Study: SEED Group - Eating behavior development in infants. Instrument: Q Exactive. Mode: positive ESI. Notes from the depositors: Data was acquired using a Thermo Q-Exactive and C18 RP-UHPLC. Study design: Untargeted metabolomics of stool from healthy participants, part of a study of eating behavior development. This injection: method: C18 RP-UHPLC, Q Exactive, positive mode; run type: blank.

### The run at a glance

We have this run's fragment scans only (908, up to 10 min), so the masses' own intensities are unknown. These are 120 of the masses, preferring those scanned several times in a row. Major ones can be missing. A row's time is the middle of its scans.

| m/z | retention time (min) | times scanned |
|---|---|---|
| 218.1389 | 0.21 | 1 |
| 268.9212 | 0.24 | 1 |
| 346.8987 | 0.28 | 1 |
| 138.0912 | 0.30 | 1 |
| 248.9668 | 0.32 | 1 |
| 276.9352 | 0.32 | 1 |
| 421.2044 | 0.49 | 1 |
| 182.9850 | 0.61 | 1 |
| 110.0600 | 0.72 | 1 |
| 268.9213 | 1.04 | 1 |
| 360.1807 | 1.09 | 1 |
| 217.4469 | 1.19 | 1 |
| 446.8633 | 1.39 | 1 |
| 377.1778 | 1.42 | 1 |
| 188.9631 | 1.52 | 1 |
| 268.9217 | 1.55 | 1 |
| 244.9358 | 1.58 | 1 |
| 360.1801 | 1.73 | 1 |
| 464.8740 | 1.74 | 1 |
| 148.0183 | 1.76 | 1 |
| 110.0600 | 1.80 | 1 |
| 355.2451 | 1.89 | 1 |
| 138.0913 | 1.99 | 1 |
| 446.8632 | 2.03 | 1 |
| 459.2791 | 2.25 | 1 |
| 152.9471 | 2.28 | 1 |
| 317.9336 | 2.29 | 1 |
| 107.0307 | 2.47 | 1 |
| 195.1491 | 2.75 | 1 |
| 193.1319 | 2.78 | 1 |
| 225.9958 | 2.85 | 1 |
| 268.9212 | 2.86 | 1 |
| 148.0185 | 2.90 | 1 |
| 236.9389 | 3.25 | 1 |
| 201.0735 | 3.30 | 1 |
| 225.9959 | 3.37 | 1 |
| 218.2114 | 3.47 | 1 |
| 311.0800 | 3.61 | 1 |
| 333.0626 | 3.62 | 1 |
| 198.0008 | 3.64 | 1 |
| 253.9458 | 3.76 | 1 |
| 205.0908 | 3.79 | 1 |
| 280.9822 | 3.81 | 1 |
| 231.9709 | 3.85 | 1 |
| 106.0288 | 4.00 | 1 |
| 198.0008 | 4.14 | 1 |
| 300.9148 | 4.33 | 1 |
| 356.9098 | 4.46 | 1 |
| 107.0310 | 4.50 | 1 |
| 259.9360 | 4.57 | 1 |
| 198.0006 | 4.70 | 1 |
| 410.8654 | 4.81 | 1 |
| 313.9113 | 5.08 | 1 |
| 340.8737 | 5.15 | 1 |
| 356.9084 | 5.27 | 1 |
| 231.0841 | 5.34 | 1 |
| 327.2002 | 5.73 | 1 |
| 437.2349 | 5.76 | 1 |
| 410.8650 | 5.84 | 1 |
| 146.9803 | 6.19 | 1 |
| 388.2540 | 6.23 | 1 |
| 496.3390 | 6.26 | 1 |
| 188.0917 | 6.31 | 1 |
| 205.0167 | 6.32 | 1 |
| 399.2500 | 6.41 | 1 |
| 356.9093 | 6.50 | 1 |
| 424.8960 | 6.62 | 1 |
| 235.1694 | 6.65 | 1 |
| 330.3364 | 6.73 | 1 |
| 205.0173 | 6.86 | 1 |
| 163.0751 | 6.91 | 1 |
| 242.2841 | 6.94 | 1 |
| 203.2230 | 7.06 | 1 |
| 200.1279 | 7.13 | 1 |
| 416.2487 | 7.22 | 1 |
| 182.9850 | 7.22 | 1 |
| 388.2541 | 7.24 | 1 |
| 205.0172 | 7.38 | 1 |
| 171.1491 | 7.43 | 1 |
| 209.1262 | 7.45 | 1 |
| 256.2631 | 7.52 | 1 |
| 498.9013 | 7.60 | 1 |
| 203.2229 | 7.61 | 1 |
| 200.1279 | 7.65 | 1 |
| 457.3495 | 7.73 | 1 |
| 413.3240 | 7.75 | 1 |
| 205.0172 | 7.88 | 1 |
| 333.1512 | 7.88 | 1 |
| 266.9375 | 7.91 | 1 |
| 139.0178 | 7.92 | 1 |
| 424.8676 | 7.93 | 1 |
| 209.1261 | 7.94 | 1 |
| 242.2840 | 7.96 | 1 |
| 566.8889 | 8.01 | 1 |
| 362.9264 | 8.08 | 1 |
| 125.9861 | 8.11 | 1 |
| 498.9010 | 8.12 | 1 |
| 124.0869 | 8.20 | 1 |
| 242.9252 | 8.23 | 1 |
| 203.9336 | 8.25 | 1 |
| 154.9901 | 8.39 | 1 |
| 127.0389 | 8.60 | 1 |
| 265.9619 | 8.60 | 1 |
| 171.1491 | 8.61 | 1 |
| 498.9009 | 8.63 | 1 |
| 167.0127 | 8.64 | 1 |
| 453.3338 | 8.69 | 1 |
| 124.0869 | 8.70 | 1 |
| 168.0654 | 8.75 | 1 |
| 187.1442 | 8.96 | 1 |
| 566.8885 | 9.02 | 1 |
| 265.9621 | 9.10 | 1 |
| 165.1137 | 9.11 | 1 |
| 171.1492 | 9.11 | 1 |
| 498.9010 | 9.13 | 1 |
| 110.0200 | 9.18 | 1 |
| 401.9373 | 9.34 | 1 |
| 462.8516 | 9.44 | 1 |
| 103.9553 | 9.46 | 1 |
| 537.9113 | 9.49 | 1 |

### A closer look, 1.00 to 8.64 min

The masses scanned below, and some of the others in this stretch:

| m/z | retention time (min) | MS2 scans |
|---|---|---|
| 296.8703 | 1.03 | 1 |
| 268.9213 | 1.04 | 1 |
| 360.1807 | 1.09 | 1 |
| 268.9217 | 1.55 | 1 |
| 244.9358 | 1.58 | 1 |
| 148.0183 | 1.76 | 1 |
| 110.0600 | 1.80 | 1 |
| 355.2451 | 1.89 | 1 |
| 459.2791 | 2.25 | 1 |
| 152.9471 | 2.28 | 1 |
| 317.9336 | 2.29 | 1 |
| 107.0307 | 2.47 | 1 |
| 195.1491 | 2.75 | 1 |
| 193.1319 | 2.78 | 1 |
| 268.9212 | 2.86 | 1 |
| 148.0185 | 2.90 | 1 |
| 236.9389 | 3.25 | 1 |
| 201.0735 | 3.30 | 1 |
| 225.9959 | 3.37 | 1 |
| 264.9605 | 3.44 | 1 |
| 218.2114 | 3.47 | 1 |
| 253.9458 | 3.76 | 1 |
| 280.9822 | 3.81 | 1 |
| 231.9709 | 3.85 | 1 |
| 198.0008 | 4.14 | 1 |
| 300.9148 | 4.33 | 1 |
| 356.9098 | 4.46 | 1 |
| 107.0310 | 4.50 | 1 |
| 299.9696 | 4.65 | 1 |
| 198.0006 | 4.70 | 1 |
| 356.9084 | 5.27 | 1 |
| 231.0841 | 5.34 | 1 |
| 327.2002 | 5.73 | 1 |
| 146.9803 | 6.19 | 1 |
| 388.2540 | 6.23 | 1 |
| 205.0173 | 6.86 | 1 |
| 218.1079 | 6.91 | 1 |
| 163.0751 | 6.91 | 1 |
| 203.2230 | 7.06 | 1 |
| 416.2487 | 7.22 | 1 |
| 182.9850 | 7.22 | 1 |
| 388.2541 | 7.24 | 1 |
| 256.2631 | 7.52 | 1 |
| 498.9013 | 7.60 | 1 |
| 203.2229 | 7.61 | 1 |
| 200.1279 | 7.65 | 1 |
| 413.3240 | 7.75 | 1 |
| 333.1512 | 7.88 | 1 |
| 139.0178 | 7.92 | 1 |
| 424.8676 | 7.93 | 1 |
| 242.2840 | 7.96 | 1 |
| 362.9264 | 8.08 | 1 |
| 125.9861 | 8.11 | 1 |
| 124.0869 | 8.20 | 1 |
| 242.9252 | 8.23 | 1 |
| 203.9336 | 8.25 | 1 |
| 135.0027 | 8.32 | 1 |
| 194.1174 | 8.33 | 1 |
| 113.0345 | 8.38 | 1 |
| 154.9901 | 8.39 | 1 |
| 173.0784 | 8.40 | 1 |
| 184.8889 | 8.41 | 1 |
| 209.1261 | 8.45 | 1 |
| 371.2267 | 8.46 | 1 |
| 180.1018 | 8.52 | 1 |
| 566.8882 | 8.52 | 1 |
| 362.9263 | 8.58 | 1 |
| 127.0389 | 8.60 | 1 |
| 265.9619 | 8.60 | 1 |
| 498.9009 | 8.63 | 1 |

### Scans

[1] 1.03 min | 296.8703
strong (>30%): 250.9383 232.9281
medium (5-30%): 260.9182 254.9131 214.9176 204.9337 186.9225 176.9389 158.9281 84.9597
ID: No formula scored well. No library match.

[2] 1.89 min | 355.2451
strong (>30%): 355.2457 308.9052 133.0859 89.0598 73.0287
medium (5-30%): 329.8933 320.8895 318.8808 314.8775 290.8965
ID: Small ions: 133.0859 C6H13O3+, 89.0598 C4H9O2+, 73.0287 C3H5O2+. Often a marker: 133.0859 (polyethylene glycol unit), 89.0598 (polyethylene glycol unit); isomers are possible. No formula scored well. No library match.

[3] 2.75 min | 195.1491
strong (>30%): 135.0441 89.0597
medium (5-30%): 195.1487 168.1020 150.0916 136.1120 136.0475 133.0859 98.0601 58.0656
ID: Tentative composition C11H19N2O+. Much of the strong signal is not assigned to this ion.

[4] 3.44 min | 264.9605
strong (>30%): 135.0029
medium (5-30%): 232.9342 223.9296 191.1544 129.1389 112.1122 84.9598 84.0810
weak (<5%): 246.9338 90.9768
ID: Mass differences fit CH4O to 232.9342. No formula scored well. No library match.

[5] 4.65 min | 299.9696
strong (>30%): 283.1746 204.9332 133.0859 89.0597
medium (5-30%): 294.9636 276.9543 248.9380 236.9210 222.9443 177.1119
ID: Small ions: 89.0597 C4H9O2+. Often a marker: 89.0597 (polyethylene glycol unit); isomers are possible. No formula scored well. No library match.

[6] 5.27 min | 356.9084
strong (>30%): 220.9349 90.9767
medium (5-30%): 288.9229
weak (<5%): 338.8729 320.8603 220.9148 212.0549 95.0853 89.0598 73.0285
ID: Reads as inorganic or metal-containing ion. This scan alone may not settle the call. Estimated probability 0.77.

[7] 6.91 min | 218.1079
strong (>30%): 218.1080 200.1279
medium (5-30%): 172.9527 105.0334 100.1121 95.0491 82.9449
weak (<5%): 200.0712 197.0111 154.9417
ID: No formula scored well. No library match.

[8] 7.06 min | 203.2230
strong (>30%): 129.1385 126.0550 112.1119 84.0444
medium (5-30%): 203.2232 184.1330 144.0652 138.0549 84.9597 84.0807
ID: [M+H]+ of C10H26N4; best candidate, uncertain: Spermine, NCCCNCCCCNCCCN. Much of the strong signal is not assigned to this ion.

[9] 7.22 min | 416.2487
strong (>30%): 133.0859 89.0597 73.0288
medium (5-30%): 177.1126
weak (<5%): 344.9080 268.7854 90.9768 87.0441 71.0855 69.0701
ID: Likely formula C17H34O10 ([M+NH4]+, ion C17H38NO10+). Estimated probability 0.90. Class: Carboxylic acids and derivatives.
Candidates for C17H34O10 [M+NH4]+, with the chance of each: 0.21 O=COCCOCCOCCOCCOCCOCCOCCOCCO (in silico); 0.79 not listed
Peak formulas, by exact mass: 177.1126 C8H17O4+; 133.0859 C6H13O3+; 89.0597 C4H9O2+; 87.0441 C4H7O2+; 73.0288 C3H5O2+

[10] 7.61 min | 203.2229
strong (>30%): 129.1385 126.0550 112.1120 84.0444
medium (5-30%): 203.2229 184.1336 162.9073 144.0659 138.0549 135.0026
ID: [M+H]+ of C10H26N4; best candidate, uncertain: Spermine, NCCCNCCCCNCCCN. Much of the strong signal is not assigned to this ion.

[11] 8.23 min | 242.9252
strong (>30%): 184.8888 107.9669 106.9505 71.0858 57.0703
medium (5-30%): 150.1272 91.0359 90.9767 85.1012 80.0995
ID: Reads as inorganic or metal-containing ion. Estimated probability 0.80.

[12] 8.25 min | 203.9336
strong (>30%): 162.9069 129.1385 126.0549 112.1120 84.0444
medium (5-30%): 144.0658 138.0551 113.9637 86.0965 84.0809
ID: No formula scored well. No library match.

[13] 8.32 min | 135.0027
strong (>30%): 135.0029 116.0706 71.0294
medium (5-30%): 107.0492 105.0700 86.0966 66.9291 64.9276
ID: Reads as inorganic or metal-containing ion. This scan alone may not settle the call. Estimated probability 0.78.

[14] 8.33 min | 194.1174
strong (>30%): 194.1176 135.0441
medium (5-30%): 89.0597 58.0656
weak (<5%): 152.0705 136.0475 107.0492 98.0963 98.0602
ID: [M]+ of C11H16NO2; best candidate, uncertain: (4-carboxyphenyl)methyl-trimethylazanium, C[N+](C)(C)Cc1ccc(C(=O)O)cc1. Estimated probability 0.57.
Candidates for C11H16NO2 [M]+, with the chance of each: 0.57 (4-carboxyphenyl)methyl-trimethylazanium, C[N+](C)(C)Cc1ccc(C(=O)O)cc1; 0.06 (3-carboxyphenyl)methyl-trimethylazanium, C[N+](C)(C)Cc1cccc(C(=O)O)c1; 0.37 not listed
Peak formulas, by exact mass: 194.1176 C11H16NO2+ (precursor); 152.0705 C8H10NO2+ (C3H6 lost); 135.0441 C8H7O2+ (C3H9N lost); 107.0492 C7H7O+ (C4H9NO lost); 98.0602 C5H8NO+ (C6H8O lost); 58.0656 C3H8N+

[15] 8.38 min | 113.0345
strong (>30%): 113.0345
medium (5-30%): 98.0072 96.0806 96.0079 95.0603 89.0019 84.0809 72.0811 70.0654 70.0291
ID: [M+H]+ of C4H4N2O2; best candidate, uncertain: Uracil, O=c1cc[nH]c(=O)[nH]1.

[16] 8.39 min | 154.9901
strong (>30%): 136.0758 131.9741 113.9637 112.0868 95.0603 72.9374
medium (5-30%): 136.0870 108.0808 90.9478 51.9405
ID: Likely iron adduct ion: FeC4H7N2O+. Estimated probability 0.95.

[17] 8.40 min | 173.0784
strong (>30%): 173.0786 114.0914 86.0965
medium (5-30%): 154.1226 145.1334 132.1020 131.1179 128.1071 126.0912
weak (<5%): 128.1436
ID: No formula scored well. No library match.

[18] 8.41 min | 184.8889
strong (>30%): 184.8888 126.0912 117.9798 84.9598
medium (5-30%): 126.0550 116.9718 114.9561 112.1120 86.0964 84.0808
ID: No formula scored well. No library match.

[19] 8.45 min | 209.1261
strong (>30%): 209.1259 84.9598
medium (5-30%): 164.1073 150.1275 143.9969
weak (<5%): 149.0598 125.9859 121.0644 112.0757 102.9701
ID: Composition C9H18N2NaO2+; not identified further. Another ion of the same compound would help confirm this.

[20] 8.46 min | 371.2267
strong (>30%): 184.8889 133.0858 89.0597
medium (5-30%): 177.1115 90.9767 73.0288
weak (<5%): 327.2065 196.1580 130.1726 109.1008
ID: [M+H]+ of C16H34O9, probably Octaethylene glycol, OCCOCCOCCOCCOCCOCCOCCOCCO. Estimated probability 0.88. Class: Organooxygen compounds.
Candidates for C16H34O9 [M+H]+, with the chance of each: 0.88 Octaethylene glycol, OCCOCCOCCOCCOCCOCCOCCOCCO; 0.12 not listed
Peak formulas, by exact mass: 177.1115 C8H17O4+ from *CCOCCOCCOCCO; 133.0858 C6H13O3+ from *CCOCCOCCO; 89.0597 C4H9O2+ from *CCOCCO; 73.0288 C3H5O2+

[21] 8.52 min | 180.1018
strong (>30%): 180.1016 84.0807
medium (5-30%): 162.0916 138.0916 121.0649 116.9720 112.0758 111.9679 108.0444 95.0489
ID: Likely formula C10H13NO2 ([M+H]+, ion C10H14NO2+). Estimated probability 0.77.
Peak formulas, by exact mass: 180.1016 C10H14NO2+ (precursor); 162.0916 C10H12NO+ (H2O lost); 138.0916 C8H12NO+ (C2H2O lost); 121.0649 C8H9O+ (C2H5NO lost); 112.0758 C6H10NO+ (C4H4O lost); 108.0444 C6H6NO+ (C4H8O lost); 95.0489 C6H7O+ (C4H7NO lost); 84.0807 C5H10N+ (C5H4O2 lost)

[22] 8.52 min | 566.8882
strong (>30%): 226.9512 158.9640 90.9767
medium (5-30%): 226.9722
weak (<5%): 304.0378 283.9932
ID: Reads as salt cluster ion. Estimated probability 0.80.

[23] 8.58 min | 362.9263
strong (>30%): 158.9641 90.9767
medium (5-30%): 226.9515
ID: Reads as salt cluster ion. Estimated probability 0.94.

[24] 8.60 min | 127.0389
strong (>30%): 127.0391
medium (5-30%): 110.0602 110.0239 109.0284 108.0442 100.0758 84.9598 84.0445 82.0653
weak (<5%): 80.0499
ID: Mass differences fit H2O to 109.0284. Small ions: 109.0284 C6H5O2+. No formula scored well. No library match.

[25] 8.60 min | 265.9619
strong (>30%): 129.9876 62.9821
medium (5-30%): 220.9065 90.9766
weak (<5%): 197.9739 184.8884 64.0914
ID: Reads as inorganic or metal-containing ion. Estimated probability 0.80.

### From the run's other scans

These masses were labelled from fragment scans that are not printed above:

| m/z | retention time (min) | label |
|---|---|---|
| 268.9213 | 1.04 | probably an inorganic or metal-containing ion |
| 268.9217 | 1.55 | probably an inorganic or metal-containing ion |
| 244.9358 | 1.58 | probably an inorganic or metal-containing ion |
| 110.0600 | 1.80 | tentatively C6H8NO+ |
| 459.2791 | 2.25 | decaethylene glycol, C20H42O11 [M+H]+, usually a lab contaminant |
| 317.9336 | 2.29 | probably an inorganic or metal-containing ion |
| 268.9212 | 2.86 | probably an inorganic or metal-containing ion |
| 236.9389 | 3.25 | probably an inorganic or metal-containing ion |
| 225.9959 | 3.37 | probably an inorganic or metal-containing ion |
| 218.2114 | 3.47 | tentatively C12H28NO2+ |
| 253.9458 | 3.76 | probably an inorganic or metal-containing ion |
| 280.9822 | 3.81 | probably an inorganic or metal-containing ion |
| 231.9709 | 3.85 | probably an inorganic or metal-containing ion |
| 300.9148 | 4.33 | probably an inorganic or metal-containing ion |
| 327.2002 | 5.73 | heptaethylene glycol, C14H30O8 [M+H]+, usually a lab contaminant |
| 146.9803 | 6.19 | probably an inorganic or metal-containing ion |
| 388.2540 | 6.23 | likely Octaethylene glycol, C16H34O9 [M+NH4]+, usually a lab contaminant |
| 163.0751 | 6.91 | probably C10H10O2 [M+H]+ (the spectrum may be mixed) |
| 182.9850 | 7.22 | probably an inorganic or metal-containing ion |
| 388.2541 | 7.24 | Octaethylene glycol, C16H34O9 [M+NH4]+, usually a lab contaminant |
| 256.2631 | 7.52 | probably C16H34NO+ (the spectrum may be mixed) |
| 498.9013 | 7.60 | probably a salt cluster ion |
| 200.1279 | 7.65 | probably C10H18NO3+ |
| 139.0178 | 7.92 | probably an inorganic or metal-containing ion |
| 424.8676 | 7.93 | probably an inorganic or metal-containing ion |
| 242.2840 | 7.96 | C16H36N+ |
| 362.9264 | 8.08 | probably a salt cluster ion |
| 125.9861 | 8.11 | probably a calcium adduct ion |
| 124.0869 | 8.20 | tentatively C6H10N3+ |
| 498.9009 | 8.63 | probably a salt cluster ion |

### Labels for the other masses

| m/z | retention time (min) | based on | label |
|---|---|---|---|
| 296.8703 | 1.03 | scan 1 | no label |
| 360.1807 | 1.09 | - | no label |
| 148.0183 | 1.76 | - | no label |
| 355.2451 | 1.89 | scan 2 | no label |
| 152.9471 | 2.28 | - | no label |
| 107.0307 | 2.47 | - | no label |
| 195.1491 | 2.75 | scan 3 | tentatively C11H19N2O+ (the spectrum may be mixed) |
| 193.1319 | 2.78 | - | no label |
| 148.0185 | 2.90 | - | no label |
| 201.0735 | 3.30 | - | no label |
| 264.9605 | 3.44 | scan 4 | no label |
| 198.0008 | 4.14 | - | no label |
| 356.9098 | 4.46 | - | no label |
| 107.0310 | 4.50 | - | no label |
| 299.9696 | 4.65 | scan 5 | no label |
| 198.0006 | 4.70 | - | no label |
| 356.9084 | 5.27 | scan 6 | probably an inorganic or metal-containing ion |
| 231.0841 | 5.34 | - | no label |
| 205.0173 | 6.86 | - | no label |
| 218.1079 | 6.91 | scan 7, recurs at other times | no label (perhaps background, or a peak's tail) |
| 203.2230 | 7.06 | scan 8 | tentatively Spermine, C10H26N4 [M+H]+ (the spectrum may be mixed) |
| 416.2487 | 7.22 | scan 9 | probably C17H34O10 [M+NH4]+ |
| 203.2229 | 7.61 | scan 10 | tentatively Spermine, C10H26N4 [M+H]+ (the spectrum may be mixed) |
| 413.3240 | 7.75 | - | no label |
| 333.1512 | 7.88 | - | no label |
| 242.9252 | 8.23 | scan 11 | probably an inorganic or metal-containing ion |
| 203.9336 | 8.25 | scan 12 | no label |
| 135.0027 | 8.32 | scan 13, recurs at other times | probably an inorganic or metal-containing ion (perhaps background, or a peak's tail) |
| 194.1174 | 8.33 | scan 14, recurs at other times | tentatively (4-carboxyphenyl)methyl-trimethylazanium, C11H16NO2 [M]+, usually a lab contaminant (perhaps background, or a peak's tail) |
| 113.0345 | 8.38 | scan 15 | tentatively Uracil, C4H4N2O2 [M+H]+ |
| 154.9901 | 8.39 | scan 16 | probably an iron adduct ion |
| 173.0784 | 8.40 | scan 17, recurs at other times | no label (perhaps background, or a peak's tail) |
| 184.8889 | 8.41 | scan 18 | no label |
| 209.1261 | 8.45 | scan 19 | probably C9H18N2NaO2+ |
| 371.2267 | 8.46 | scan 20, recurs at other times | likely Octaethylene glycol, C16H34O9 [M+H]+, usually a lab contaminant (perhaps background, or a peak's tail) |
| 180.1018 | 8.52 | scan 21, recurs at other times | probably C10H13NO2 [M+H]+ (perhaps background, or a peak's tail) |
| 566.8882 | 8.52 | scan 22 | probably a salt cluster ion |
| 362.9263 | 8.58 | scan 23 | probably a salt cluster ion |
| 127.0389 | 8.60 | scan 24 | no label |
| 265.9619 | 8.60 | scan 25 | probably an inorganic or metal-containing ion |